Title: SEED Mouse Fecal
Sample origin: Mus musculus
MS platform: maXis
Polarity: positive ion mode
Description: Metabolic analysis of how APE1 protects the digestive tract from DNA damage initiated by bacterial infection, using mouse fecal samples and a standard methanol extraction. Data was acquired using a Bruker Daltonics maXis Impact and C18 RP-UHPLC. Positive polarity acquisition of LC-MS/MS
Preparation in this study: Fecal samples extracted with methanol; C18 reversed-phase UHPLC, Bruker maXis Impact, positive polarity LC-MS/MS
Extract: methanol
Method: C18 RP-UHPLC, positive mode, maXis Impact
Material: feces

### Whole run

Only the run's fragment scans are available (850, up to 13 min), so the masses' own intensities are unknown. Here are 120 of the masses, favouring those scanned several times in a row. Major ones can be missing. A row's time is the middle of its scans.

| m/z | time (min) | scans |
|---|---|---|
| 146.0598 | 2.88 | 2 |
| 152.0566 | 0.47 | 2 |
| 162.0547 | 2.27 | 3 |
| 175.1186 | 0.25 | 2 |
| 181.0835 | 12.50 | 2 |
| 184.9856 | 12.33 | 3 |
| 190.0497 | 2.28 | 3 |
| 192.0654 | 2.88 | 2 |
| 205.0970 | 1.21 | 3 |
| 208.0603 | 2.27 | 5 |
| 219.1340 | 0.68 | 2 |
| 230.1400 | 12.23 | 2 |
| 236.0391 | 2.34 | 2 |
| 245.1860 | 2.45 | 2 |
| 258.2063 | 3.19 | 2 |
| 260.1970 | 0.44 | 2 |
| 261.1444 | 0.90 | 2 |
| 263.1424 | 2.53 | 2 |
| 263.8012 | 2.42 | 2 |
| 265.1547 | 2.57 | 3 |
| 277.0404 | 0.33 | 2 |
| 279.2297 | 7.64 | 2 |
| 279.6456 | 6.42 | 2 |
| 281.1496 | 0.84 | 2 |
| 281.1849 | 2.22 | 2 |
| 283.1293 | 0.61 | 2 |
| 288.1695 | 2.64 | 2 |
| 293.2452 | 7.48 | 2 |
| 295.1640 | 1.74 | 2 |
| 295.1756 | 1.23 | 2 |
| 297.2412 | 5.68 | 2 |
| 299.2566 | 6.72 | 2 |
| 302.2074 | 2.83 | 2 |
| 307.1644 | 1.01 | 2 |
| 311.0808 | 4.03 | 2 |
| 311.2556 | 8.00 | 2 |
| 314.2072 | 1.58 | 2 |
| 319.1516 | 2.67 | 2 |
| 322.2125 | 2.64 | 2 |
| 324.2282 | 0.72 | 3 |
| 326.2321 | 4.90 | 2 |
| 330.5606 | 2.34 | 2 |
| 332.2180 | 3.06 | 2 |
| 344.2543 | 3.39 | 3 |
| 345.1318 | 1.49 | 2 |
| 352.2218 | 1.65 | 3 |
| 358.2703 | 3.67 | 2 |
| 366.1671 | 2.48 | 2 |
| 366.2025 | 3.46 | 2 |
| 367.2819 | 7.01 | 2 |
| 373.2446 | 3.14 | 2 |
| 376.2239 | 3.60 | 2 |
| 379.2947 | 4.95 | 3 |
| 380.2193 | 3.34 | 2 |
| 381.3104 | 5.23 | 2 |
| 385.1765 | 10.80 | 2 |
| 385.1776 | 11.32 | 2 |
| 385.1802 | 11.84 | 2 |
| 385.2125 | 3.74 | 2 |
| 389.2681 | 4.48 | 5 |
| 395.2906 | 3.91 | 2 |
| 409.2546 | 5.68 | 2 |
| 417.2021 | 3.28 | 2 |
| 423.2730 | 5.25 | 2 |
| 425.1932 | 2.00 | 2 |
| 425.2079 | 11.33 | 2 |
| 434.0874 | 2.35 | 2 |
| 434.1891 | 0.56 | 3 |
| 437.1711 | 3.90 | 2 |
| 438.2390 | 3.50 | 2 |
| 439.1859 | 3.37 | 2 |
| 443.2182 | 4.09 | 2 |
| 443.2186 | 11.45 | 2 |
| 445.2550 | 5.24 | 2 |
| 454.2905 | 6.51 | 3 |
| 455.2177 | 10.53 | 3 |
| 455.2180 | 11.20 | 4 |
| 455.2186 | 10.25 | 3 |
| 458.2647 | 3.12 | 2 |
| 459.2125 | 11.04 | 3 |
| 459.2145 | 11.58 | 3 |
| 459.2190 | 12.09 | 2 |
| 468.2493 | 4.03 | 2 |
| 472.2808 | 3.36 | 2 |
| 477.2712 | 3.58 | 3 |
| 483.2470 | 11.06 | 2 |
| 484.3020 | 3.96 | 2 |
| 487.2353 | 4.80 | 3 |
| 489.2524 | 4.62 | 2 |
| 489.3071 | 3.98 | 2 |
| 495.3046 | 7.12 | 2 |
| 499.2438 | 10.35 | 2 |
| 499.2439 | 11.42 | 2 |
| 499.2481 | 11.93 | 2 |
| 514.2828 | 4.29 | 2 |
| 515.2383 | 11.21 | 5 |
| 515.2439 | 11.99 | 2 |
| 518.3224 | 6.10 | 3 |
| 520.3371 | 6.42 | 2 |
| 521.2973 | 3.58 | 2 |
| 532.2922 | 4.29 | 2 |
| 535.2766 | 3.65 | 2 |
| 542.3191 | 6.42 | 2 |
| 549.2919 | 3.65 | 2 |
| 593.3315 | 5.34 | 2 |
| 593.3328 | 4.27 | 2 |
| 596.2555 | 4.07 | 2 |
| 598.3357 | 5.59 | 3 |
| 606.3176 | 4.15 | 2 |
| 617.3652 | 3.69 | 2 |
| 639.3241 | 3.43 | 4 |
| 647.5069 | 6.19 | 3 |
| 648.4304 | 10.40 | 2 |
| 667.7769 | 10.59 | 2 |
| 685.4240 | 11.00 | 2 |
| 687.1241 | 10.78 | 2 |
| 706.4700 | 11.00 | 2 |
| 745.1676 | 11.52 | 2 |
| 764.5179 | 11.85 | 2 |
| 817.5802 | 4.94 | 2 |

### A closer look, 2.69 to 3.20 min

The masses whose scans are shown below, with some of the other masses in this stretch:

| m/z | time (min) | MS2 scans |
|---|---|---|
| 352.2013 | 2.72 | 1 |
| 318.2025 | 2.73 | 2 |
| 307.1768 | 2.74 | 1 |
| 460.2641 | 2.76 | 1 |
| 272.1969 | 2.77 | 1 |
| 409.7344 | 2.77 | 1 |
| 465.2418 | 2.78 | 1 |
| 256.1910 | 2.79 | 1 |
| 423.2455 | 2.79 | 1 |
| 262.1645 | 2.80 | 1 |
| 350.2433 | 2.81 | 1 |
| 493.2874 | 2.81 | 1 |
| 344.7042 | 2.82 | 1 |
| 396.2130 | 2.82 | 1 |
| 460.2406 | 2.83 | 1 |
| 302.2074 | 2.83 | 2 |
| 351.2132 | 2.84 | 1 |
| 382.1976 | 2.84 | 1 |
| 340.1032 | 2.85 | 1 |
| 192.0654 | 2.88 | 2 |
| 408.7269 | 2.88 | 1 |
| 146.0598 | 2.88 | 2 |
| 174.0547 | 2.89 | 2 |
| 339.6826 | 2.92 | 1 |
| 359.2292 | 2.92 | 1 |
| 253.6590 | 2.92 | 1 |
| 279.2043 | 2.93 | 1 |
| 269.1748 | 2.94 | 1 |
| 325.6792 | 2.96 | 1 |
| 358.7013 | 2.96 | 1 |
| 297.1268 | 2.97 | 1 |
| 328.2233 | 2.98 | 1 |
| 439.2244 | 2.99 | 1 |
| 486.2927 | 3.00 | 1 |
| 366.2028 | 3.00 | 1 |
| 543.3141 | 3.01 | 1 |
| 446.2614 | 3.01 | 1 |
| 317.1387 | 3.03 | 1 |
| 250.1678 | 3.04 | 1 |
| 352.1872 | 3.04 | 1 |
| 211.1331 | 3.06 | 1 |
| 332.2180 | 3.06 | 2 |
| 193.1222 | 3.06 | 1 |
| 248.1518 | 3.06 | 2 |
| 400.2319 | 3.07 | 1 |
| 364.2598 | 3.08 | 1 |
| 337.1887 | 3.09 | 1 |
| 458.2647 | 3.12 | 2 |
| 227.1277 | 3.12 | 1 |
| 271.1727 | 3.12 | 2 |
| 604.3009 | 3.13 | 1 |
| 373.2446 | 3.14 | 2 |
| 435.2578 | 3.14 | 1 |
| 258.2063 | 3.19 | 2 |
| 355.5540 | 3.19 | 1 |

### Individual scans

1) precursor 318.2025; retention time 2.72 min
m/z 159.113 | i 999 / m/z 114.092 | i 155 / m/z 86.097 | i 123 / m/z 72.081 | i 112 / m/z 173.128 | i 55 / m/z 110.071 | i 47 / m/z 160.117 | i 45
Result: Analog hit: ValylIsoleucine | CCC(C)C(NC(=O)C(N)C(C)C)C(=O)O | [M+H]+ | delta +87.0320 | +C3H5NO2. That gives C14H27N3O5 ([M+H]+). The formula is firmer than the structure.
Annotated peaks:
m/z 72.081 C4H10N+
m/z 86.097 C5H12N+
m/z 159.113 C7H15N2O2+
m/z 173.128 C8H17N2O2+

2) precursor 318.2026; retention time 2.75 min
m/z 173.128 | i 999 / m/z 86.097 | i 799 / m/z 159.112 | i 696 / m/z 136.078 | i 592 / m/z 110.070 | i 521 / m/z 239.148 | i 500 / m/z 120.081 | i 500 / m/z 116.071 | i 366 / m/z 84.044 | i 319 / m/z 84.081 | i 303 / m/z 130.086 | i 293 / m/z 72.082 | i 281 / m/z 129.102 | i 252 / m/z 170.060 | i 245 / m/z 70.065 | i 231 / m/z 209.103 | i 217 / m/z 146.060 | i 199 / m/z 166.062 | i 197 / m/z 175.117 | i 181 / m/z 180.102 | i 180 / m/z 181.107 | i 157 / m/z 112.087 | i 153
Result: Likely formula C14H27N3O5 ([M+H]+, ion C14H28N3O5+). This scan alone may not settle the call.
Ranked candidates for C14H27N3O5 [M+H]+:
Ser-Ile-Val, CCC(C)C(NC(=O)C(N)CO)C(=O)NC(C(=O)O)C(C)C, p=0.09
Ser-Leu-Val, CC(C)CC(NC(=O)C(N)CO)C(=O)NC(C(=O)O)C(C)C, p=0.08
Ser-Val-Ile, CCC(C)C(NC(=O)C(NC(=O)C(N)CO)C(C)C)C(=O)O, p=0.04
Leu-Ser-Val, CC(C)CC(N)C(=O)NC(CO)C(=O)NC(C(=O)O)C(C)C, p=0.03
something else, p=0.76
Annotated peaks:
m/z 70.065 C4H8N+
m/z 72.082 C4H10N+
m/z 84.044 C4H6NO+
m/z 84.081 C5H10N+
m/z 86.097 C5H12N+
m/z 110.070 C5H8N3+
m/z 112.087 C5H10N3+
m/z 116.071 C5H10NO2+
m/z 129.102 C6H13N2O+
m/z 130.086 C6H12NO2+
m/z 146.060 C9H8NO+
m/z 159.112 C7H15N2O2+
m/z 170.060 C11H8NO+
m/z 173.128 C8H17N2O2+
m/z 181.107 C7H17O5+

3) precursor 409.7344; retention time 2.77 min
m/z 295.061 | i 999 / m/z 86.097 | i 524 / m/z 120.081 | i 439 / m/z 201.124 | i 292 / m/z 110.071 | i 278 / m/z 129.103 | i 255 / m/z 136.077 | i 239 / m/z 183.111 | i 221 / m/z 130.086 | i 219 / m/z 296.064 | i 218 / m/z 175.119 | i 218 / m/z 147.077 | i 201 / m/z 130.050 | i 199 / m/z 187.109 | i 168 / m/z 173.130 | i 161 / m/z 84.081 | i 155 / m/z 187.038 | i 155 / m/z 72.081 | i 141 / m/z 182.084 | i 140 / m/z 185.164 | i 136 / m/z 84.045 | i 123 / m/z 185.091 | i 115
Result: Fragments with one fitting formula: 129.103 C6H13N2O+, 86.097 C5H12N+, 84.081 C5H10N+, 84.045 C4H6NO+, 72.081 C4H10N+. Commonly read as 86.097 (leucine or isoleucine immonium), 84.081 (lysine or pipecolate immonium), though other structures fit.

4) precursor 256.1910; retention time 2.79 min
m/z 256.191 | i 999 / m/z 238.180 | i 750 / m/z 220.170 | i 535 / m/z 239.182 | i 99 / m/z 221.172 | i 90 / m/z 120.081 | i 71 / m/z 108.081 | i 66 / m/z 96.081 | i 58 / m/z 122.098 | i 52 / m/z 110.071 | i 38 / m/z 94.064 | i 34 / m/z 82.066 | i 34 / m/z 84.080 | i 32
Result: Likely formula C14H25NO3 ([M+H]+, ion C14H26NO3+).
Annotated peaks:
m/z 82.066 C5H8N+
m/z 84.080 C5H10N+
m/z 94.064 C6H8N+
m/z 96.081 C6H10N+
m/z 108.081 C7H10N+
m/z 220.170 C14H22NO+
m/z 238.180 C14H24NO2+
m/z 256.191 C14H26NO3+ (precursor)

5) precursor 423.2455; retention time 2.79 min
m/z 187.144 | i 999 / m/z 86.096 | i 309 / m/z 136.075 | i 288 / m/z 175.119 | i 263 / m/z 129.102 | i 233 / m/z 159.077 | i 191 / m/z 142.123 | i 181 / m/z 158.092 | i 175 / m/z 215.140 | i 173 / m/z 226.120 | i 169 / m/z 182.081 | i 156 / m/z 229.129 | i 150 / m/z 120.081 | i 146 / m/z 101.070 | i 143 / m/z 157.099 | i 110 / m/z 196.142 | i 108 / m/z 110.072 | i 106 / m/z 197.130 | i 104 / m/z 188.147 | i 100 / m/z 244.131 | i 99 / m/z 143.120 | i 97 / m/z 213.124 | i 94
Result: Fragments with one fitting formula: 142.123 C8H16NO+, 101.070 C4H9N2O+, 86.096 C5H12N+. Commonly read as 86.096 (leucine or isoleucine immonium), though other structures fit.

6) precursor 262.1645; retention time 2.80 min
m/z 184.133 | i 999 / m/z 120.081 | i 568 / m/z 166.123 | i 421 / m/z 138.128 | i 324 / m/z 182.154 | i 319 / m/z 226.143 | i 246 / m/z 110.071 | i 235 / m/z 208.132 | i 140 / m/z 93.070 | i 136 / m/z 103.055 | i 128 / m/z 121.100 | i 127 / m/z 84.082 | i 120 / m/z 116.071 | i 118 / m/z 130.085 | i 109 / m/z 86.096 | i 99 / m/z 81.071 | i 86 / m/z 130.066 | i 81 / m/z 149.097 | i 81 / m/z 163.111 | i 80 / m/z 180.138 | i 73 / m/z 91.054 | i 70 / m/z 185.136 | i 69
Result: Likely formula C12H23NO5 ([M+H]+, ion C12H24NO5+).
Annotated peaks:
m/z 81.071 C6H9+
m/z 84.082 C5H10N+
m/z 86.096 C5H12N+
m/z 91.054 C7H7+
m/z 93.070 C7H9+
m/z 103.055 C8H7+
m/z 116.071 C5H10NO2+
m/z 121.100 C9H13+
m/z 130.085 C6H12NO2+
m/z 138.128 C9H16N+
m/z 149.097 C10H13O+
m/z 163.111 C11H15O+
m/z 166.123 C10H16NO+
m/z 180.138 C11H18NO+
m/z 182.154 C11H20NO+
m/z 184.133 C10H18NO2+
m/z 208.132 C12H18NO2+
m/z 226.143 C12H20NO3+

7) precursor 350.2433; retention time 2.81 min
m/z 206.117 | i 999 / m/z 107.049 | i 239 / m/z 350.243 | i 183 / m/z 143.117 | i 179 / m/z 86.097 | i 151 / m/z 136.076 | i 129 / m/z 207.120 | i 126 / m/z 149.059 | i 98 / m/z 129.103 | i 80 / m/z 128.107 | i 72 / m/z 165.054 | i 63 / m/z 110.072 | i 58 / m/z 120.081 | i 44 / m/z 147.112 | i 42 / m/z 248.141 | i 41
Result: Best ion formula, uncertain: C19H32N3O3+. This scan alone may not settle the call.
Ranked candidates for C19H31N3O3 [M+H]+:
CCC(=O)NCCCCNCCCNC(=O)CCc1ccc(O)cc1 (in silico), p=0.11
something else, p=0.89
Annotated peaks:
m/z 86.097 C5H12N+
m/z 107.049 C7H7O+
m/z 110.072 C5H8N3+
m/z 128.107 C7H14NO+
m/z 129.103 C6H13N2O+
m/z 136.076 C8H10NO+
m/z 143.117 C7H15N2O+
m/z 147.112 C6H15N2O2+
m/z 149.059 C9H9O2+
m/z 165.054 C9H9O3+
m/z 206.117 C12H16NO2+
m/z 350.243 C19H32N3O3+ (precursor)

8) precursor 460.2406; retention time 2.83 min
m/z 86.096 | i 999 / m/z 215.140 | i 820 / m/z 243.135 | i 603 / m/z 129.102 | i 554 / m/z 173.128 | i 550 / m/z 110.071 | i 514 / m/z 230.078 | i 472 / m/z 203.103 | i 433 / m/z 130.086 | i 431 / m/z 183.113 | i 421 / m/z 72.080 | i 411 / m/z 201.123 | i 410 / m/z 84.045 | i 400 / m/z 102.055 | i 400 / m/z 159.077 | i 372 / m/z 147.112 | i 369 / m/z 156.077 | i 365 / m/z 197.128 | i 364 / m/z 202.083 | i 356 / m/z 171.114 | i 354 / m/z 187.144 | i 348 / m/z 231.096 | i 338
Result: Fragments with one fitting formula: 102.055 C4H8NO2+, 86.096 C5H12N+, 84.045 C4H6NO+, 72.080 C4H10N+. Commonly read as 86.096 (leucine or isoleucine immonium), 84.045 (glutamate or glutamine fragment), though other structures fit.

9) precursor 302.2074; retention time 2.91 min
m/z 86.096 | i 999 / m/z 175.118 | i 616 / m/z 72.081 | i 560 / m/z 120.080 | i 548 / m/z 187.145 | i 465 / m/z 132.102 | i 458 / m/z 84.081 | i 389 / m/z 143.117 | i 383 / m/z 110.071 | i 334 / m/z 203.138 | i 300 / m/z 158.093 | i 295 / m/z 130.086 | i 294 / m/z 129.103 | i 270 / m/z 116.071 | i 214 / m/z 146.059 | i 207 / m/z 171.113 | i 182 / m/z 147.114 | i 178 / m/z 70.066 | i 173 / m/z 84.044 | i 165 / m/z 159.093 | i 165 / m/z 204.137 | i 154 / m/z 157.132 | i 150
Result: Likely formula C14H27N3O4 ([M+H]+, ion C14H28N3O4+). This scan alone may not settle the call.
Ranked candidates for C14H27N3O4 [M+H]+:
Ala-Leu-Val, CC(C)CC(NC(=O)C(C)N)C(=O)NC(C(=O)O)C(C)C, p=0.09
Ala-Ile-Val, CCC(C)C(NC(=O)C(C)N)C(=O)NC(C(=O)O)C(C)C, p=0.08
something else, p=0.83
Annotated peaks:
m/z 70.066 C4H8N+
m/z 72.081 C4H10N+
m/z 84.044 C4H6NO+
m/z 84.081 C5H10N+
m/z 86.096 C5H12N+
m/z 110.071 C5H8N3+
m/z 116.071 C5H10NO2+
m/z 130.086 C6H12NO2+
m/z 132.102 C6H14NO2+
m/z 143.117 C7H15N2O+
m/z 146.059 C9H8NO+
m/z 157.132 C8H17N2O+
m/z 171.113 C8H15N2O2+
m/z 187.145 C9H19N2O2+
m/z 203.138 C9H19N2O3+
m/z 204.137 C13H18NO+

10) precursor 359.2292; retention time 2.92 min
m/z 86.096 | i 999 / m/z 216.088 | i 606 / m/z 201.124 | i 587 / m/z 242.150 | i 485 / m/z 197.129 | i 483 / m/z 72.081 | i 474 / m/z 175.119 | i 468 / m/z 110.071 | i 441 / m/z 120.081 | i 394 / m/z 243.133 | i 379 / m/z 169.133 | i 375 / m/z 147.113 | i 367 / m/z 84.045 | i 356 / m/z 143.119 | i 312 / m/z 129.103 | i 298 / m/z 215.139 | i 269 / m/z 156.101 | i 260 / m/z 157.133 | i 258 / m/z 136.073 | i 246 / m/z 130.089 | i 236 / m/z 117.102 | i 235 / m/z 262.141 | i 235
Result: Likely formula C16H30N4O5 ([M+H]+, ion C16H31N4O5+).
Annotated peaks:
m/z 72.081 C4H10N+
m/z 84.045 C4H6NO+
m/z 86.096 C5H12N+
m/z 110.071 C5H8N3+
m/z 117.102 C5H13N2O+
m/z 129.103 C6H13N2O+
m/z 147.113 C6H15N2O2+
m/z 156.101 C8H14NO2+
m/z 157.133 C8H17N2O+
m/z 169.133 C9H17N2O+
m/z 175.119 C6H15N4O2+
m/z 197.129 C10H17N2O2+
m/z 201.124 C9H17N2O3+
m/z 215.139 C10H19N2O3+
m/z 216.088 C9H14NO5+
m/z 242.150 C11H20N3O3+
m/z 243.133 C11H19N2O4+

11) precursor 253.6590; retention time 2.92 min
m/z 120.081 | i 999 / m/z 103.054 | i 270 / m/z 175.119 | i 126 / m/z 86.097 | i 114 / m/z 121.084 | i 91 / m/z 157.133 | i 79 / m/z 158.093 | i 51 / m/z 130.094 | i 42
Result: No confident match or formula.

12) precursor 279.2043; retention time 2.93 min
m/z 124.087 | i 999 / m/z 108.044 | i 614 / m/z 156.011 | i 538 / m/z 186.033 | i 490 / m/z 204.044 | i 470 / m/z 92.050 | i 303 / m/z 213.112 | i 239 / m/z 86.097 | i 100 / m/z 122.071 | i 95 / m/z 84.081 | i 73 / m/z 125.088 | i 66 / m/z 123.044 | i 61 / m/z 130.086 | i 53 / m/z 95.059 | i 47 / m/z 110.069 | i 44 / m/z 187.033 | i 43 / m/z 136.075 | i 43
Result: Fragments with one fitting formula: 92.050 C6H6N+, 86.097 C5H12N+, 84.081 C5H10N+.

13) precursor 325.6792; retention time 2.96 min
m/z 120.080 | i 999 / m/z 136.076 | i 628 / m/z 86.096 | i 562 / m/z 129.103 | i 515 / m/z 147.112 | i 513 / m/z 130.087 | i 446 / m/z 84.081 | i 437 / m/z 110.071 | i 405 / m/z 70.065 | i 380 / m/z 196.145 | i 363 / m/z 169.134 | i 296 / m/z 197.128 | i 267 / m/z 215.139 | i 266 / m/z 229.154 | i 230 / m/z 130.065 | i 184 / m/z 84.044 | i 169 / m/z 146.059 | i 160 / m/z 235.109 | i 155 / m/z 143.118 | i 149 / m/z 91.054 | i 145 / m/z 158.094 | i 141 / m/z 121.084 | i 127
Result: Fragments with one fitting formula: 86.096 C5H12N+, 84.081 C5H10N+, 70.065 C4H8N+. Commonly read as 86.096 (leucine or isoleucine immonium), 84.081 (lysine or pipecolate immonium), 70.065 (proline immonium), though other structures fit.

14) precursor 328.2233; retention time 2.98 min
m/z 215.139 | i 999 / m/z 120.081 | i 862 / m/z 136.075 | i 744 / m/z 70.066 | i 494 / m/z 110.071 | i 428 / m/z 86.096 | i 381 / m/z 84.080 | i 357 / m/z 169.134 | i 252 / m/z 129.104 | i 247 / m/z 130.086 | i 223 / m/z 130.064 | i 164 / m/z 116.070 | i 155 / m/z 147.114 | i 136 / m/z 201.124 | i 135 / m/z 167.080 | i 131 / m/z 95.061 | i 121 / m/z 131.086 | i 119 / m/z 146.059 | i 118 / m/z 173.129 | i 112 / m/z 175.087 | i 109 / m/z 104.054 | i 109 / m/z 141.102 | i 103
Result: Likely formula C16H29N3O4 ([M+H]+, ion C16H30N3O4+).
Annotated peaks:
m/z 70.066 C4H8N+
m/z 84.080 C5H10N+
m/z 86.096 C5H12N+
m/z 95.061 C5H7N2+
m/z 110.071 C5H8N3+
m/z 116.070 C5H10NO2+
m/z 130.064 C9H8N+
m/z 130.086 C6H12NO2+
m/z 131.086 C10H11+
m/z 136.075 C8H10NO+
m/z 141.102 C7H13N2O+
m/z 146.059 C9H8NO+
m/z 167.080 C8H11N2O2+
m/z 169.134 C9H17N2O+
m/z 173.129 C8H17N2O2+
m/z 175.087 C10H11N2O+
m/z 201.124 C9H17N2O3+
m/z 215.139 C10H19N2O3+

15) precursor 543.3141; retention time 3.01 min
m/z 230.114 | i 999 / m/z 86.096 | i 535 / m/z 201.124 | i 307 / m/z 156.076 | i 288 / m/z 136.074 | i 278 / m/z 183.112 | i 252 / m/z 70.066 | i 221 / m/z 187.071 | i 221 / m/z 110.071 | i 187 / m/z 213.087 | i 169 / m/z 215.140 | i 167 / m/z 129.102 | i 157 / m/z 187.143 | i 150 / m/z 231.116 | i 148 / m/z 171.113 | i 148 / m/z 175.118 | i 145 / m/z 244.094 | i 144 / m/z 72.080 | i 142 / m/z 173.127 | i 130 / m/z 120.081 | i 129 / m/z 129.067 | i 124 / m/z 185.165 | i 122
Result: Likely formula C24H42N6O8 ([M+H]+, ion C24H43N6O8+).
Annotated peaks:
m/z 70.066 C4H8N+
m/z 72.080 C4H10N+
m/z 86.096 C5H12N+
m/z 110.071 C5H8N3+
m/z 129.102 C6H13N2O+
m/z 136.074 C8H10NO+
m/z 156.076 C6H10N3O2+
m/z 171.113 C8H15N2O2+
m/z 175.118 C6H15N4O2+
m/z 183.112 C9H15N2O2+
m/z 185.165 C10H21N2O+
m/z 187.143 C9H19N2O2+
m/z 201.124 C9H17N2O3+
m/z 215.140 C10H19N2O3+

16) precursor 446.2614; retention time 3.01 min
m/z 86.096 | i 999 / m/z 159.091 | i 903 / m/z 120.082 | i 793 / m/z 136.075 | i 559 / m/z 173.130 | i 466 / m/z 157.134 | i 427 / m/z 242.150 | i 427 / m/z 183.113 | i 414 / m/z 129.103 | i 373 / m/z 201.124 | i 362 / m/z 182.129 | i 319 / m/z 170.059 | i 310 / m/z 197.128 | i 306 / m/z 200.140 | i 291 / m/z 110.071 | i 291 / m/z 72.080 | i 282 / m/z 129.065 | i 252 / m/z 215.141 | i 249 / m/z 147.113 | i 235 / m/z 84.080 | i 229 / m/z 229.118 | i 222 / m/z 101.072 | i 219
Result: Likely formula C19H35N5O7 ([M+H]+, ion C19H36N5O7+). This scan alone may not settle the call.
Annotated peaks:
m/z 72.080 C4H10N+
m/z 84.080 C5H10N+
m/z 86.096 C5H12N+
m/z 101.072 C4H9N2O+
m/z 110.071 C5H8N3+
m/z 129.065 C5H9N2O2+
m/z 129.103 C6H13N2O+
m/z 136.075 C8H10NO+
m/z 147.113 C6H15N2O2+
m/z 157.134 C8H17N2O+
m/z 159.091 C10H11N2+
m/z 170.059 C11H8NO+
m/z 182.129 C9H16N3O+
m/z 183.113 C9H15N2O2+
m/z 197.128 C10H17N2O2+
m/z 201.124 C9H17N2O3+
m/z 229.118 C10H17N2O4+
m/z 242.150 C11H20N3O3+

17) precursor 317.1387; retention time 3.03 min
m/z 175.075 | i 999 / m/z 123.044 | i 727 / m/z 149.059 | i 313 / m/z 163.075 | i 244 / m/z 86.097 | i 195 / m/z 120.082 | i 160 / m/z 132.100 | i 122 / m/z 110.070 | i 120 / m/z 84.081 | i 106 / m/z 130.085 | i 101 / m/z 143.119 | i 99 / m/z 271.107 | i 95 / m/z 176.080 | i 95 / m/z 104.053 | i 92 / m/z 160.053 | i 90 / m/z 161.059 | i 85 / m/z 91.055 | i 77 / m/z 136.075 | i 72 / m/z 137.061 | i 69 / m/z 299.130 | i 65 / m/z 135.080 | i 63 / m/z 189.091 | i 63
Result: Fragments with one fitting formula: 143.119 C7H15N2O+, 86.097 C5H12N+, 84.081 C5H10N+. Commonly read as 86.097 (leucine or isoleucine immonium), though other structures fit.

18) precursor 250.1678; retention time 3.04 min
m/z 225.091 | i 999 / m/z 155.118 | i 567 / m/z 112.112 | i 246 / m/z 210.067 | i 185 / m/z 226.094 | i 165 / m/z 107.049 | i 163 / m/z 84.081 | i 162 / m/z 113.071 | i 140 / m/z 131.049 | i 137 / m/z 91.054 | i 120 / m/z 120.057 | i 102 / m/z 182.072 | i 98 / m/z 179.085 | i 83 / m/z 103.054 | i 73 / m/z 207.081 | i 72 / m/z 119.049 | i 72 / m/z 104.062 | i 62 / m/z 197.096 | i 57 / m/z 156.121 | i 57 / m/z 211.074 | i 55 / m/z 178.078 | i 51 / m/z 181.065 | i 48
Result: Fragments with one fitting formula: 113.071 C5H9N2O+, 112.112 C7H14N+, 84.081 C5H10N+. Commonly read as 84.081 (lysine or pipecolate immonium), though other structures fit.

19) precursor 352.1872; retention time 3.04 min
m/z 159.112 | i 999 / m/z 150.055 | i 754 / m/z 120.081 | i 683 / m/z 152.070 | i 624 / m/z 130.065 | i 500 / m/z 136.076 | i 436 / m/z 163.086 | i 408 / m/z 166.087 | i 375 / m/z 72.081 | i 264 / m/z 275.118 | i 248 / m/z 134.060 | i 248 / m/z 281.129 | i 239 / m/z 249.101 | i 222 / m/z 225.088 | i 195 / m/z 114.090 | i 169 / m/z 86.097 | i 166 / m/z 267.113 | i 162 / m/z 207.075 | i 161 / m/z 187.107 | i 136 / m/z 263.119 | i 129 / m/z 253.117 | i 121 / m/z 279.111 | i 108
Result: Likely formula C17H25N3O5 ([M+H]+, ion C17H26N3O5+).
Ranked candidates for C17H25N3O5 [M+H]+:
Val-Ser-Phe, CC(C)C(N)C(=O)NC(CO)C(=O)NC(Cc1ccccc1)C(=O)O, p=0.15
Ser-Val-Phe, CC(C)C(NC(=O)C(N)CO)C(=O)NC(Cc1ccccc1)C(=O)O, p=0.06
something else, p=0.79
Annotated peaks:
m/z 72.081 C4H10N+
m/z 86.097 C5H12N+
m/z 114.090 C6H12NO+
m/z 130.065 C9H8N+
m/z 134.060 C8H8NO+
m/z 136.076 C8H10NO+
m/z 150.055 C8H8NO2+
m/z 152.070 C8H10NO2+
m/z 159.112 C7H15N2O2+
m/z 163.086 C9H11N2O+
m/z 166.087 C9H12NO2+
m/z 187.107 C8H15N2O3+
m/z 207.075 C10H11N2O3+
m/z 225.088 C10H13N2O4+
m/z 249.101 C16H13N2O+
m/z 253.117 C12H17N2O4+
m/z 263.119 C17H15N2O+
m/z 267.113 C16H15N2O2+
m/z 281.129 C17H17N2O2+

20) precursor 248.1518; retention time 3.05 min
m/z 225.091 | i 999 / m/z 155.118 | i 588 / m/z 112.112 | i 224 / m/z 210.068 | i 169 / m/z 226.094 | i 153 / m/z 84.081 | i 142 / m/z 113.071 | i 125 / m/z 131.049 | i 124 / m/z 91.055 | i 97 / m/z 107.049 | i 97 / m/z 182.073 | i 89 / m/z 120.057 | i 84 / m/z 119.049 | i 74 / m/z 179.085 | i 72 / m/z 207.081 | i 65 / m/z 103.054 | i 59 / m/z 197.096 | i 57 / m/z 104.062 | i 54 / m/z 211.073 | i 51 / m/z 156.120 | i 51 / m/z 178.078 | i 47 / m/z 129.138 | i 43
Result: Fragments with one fitting formula: 113.071 C5H9N2O+, 112.112 C7H14N+, 84.081 C5H10N+.

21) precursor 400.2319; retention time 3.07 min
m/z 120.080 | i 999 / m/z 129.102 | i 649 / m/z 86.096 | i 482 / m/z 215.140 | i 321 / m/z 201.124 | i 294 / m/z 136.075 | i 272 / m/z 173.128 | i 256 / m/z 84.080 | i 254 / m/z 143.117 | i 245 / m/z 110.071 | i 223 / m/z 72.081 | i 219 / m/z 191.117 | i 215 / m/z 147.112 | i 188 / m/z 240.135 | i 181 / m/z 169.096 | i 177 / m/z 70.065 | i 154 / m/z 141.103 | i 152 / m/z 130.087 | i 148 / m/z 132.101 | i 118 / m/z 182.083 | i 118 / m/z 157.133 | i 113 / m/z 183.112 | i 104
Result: Fragments with one fitting formula: 141.103 C7H13N2O+, 130.087 C6H12NO2+, 86.096 C5H12N+, 84.080 C5H10N+, 72.081 C4H10N+, 70.065 C4H8N+. Commonly read as 86.096 (leucine or isoleucine immonium), 84.080 (lysine or pipecolate immonium), 70.065 (proline immonium), though other structures fit.

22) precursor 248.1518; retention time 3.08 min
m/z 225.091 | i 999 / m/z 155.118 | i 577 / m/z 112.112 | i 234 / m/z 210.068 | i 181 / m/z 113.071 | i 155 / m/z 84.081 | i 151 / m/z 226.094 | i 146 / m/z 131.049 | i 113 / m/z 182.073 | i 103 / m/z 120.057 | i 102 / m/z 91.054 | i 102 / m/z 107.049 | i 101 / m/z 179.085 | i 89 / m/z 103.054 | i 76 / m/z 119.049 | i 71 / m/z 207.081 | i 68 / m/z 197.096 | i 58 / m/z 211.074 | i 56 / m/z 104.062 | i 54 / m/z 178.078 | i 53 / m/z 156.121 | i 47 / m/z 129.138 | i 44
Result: Fragments with one fitting formula: 113.071 C5H9N2O+, 112.112 C7H14N+, 84.081 C5H10N+. Commonly read as 84.081 (lysine or pipecolate immonium), though other structures fit.

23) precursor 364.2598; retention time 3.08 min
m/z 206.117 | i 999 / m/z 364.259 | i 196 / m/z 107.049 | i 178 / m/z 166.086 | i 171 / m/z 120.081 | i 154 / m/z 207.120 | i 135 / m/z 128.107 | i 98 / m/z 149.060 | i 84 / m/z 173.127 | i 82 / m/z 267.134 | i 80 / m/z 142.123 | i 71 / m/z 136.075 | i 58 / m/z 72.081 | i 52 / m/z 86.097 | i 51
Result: Likely formula C20H33N3O3 ([M+H]+, ion C20H34N3O3+).
Ranked candidates for C20H33N3O3 [M+H]+:
CCCC(=O)NCCCCNCCCNC(=O)CCc1ccc(O)cc1 (in silico), p=0.17
something else, p=0.83
Annotated peaks:
m/z 72.081 C4H10N+
m/z 86.097 C5H12N+
m/z 107.049 C7H7O+
m/z 128.107 C7H14NO+
m/z 136.075 C8H10NO+
m/z 142.123 C8H16NO+
m/z 149.060 C9H9O2+
m/z 166.086 C9H12NO2+
m/z 173.127 C8H17N2O2+
m/z 206.117 C12H16NO2+
m/z 364.259 C20H34N3O3+ (precursor)

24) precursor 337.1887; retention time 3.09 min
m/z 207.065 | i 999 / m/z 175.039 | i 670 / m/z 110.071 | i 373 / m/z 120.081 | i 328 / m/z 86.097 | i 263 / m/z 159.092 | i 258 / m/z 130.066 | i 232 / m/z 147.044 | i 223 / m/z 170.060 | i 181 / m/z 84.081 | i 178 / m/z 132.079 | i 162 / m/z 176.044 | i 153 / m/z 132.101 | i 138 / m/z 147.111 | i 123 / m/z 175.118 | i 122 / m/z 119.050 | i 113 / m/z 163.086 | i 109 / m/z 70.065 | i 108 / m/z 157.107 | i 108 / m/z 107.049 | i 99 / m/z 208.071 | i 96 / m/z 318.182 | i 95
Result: Fragments with one fitting formula: 147.111 C6H15N2O2+, 86.097 C5H12N+, 84.081 C5H10N+, 70.065 C4H8N+. Commonly read as 86.097 (leucine or isoleucine immonium), 84.081 (lysine or pipecolate immonium), though other structures fit.

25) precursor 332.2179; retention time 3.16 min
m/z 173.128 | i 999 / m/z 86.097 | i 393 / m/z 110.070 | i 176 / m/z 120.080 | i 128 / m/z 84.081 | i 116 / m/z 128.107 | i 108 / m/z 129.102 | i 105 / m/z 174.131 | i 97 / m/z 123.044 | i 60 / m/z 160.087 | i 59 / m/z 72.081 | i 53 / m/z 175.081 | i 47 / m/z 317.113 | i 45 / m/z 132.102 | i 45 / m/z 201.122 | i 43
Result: Likely formula C15H29N3O5 ([M+H]+, ion C15H30N3O5+). This scan alone may not settle the call.
Annotated peaks:
m/z 72.081 C4H10N+
m/z 84.081 C5H10N+
m/z 86.097 C5H12N+
m/z 110.070 C5H8N3+
m/z 123.044 C7H7O2+
m/z 128.107 C7H14NO+
m/z 129.102 C6H13N2O+
m/z 132.102 C6H14NO2+
m/z 160.087 C9H10N3+
m/z 173.128 C8H17N2O2+
m/z 201.122 C9H17N2O3+

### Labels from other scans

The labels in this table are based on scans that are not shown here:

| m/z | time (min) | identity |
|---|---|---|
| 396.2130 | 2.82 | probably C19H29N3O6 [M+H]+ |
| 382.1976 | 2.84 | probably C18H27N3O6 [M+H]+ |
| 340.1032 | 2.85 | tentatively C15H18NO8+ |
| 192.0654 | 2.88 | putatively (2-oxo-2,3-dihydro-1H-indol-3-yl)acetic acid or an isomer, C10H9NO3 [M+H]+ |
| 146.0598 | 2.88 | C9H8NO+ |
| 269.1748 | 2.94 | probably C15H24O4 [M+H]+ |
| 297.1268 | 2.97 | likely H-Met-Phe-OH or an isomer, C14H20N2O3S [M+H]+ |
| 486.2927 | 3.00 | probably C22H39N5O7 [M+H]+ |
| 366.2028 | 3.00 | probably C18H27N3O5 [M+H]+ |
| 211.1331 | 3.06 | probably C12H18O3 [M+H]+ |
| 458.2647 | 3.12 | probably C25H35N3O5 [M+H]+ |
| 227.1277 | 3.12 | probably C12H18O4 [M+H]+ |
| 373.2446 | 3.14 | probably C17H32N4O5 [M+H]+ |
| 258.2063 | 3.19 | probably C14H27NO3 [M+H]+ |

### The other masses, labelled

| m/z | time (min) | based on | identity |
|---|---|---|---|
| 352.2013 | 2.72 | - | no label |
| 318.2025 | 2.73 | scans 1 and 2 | probably C14H27N3O5 [M+H]+ |
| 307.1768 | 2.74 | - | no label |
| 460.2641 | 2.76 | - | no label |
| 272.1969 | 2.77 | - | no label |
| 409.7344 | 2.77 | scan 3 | no label |
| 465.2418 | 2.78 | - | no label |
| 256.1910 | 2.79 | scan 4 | probably C14H25NO3 [M+H]+ |
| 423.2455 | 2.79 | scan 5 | no label |
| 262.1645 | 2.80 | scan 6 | probably C12H23NO5 [M+H]+ |
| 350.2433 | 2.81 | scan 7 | tentatively C19H32N3O3+ |
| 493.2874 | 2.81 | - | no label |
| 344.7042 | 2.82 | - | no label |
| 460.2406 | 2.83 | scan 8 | no label |
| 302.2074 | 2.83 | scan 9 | probably C14H27N3O4 [M+H]+ |
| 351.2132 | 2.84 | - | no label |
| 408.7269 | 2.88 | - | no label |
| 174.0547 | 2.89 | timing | probably [M+H-H2O]+ of the molecule that gives 192.0654 (putatively (2-oxo-2,3-dihydro-1H-indol-3-yl)acetic acid or an isomer) |
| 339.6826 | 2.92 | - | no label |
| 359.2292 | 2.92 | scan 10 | probably C16H30N4O5 [M+H]+ |
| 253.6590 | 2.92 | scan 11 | no label |
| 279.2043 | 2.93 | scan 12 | no label |
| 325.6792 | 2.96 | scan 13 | no label |
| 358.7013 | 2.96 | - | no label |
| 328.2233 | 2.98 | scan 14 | probably C16H29N3O4 [M+H]+ |
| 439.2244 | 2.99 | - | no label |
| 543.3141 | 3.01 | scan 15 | probably C24H42N6O8 [M+H]+ |
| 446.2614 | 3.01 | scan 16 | probably C19H35N5O7 [M+H]+ |
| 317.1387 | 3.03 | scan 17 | no label |
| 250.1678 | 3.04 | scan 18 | no label |
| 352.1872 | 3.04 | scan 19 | probably C17H25N3O5 [M+H]+ |
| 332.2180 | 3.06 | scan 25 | probably C15H29N3O5 [M+H]+ |
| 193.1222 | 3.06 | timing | probably [M+H-H2O]+ of the molecule that gives 211.1331 (C12H18O3) |
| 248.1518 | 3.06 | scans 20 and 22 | no label |
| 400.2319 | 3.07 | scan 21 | no label |
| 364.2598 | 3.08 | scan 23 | probably C20H33N3O3 [M+H]+ |
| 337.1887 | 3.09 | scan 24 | no label |
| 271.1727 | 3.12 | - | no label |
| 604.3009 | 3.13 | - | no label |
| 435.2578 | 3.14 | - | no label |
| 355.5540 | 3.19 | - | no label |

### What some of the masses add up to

- At 2.88 min, 2 masses probably come from one molecule, putatively (2-oxo-2,3-dihydro-1H-indol-3-yl)acetic acid or an isomer (C10H9NO3): 192.0654 [M+H]+ and 174.0547 [M+H-H2O]+.
- At 3.06 min, 2 masses probably come from one molecule, C12H18O3: 211.1331 [M+H]+ and 193.1222 [M+H-H2O]+.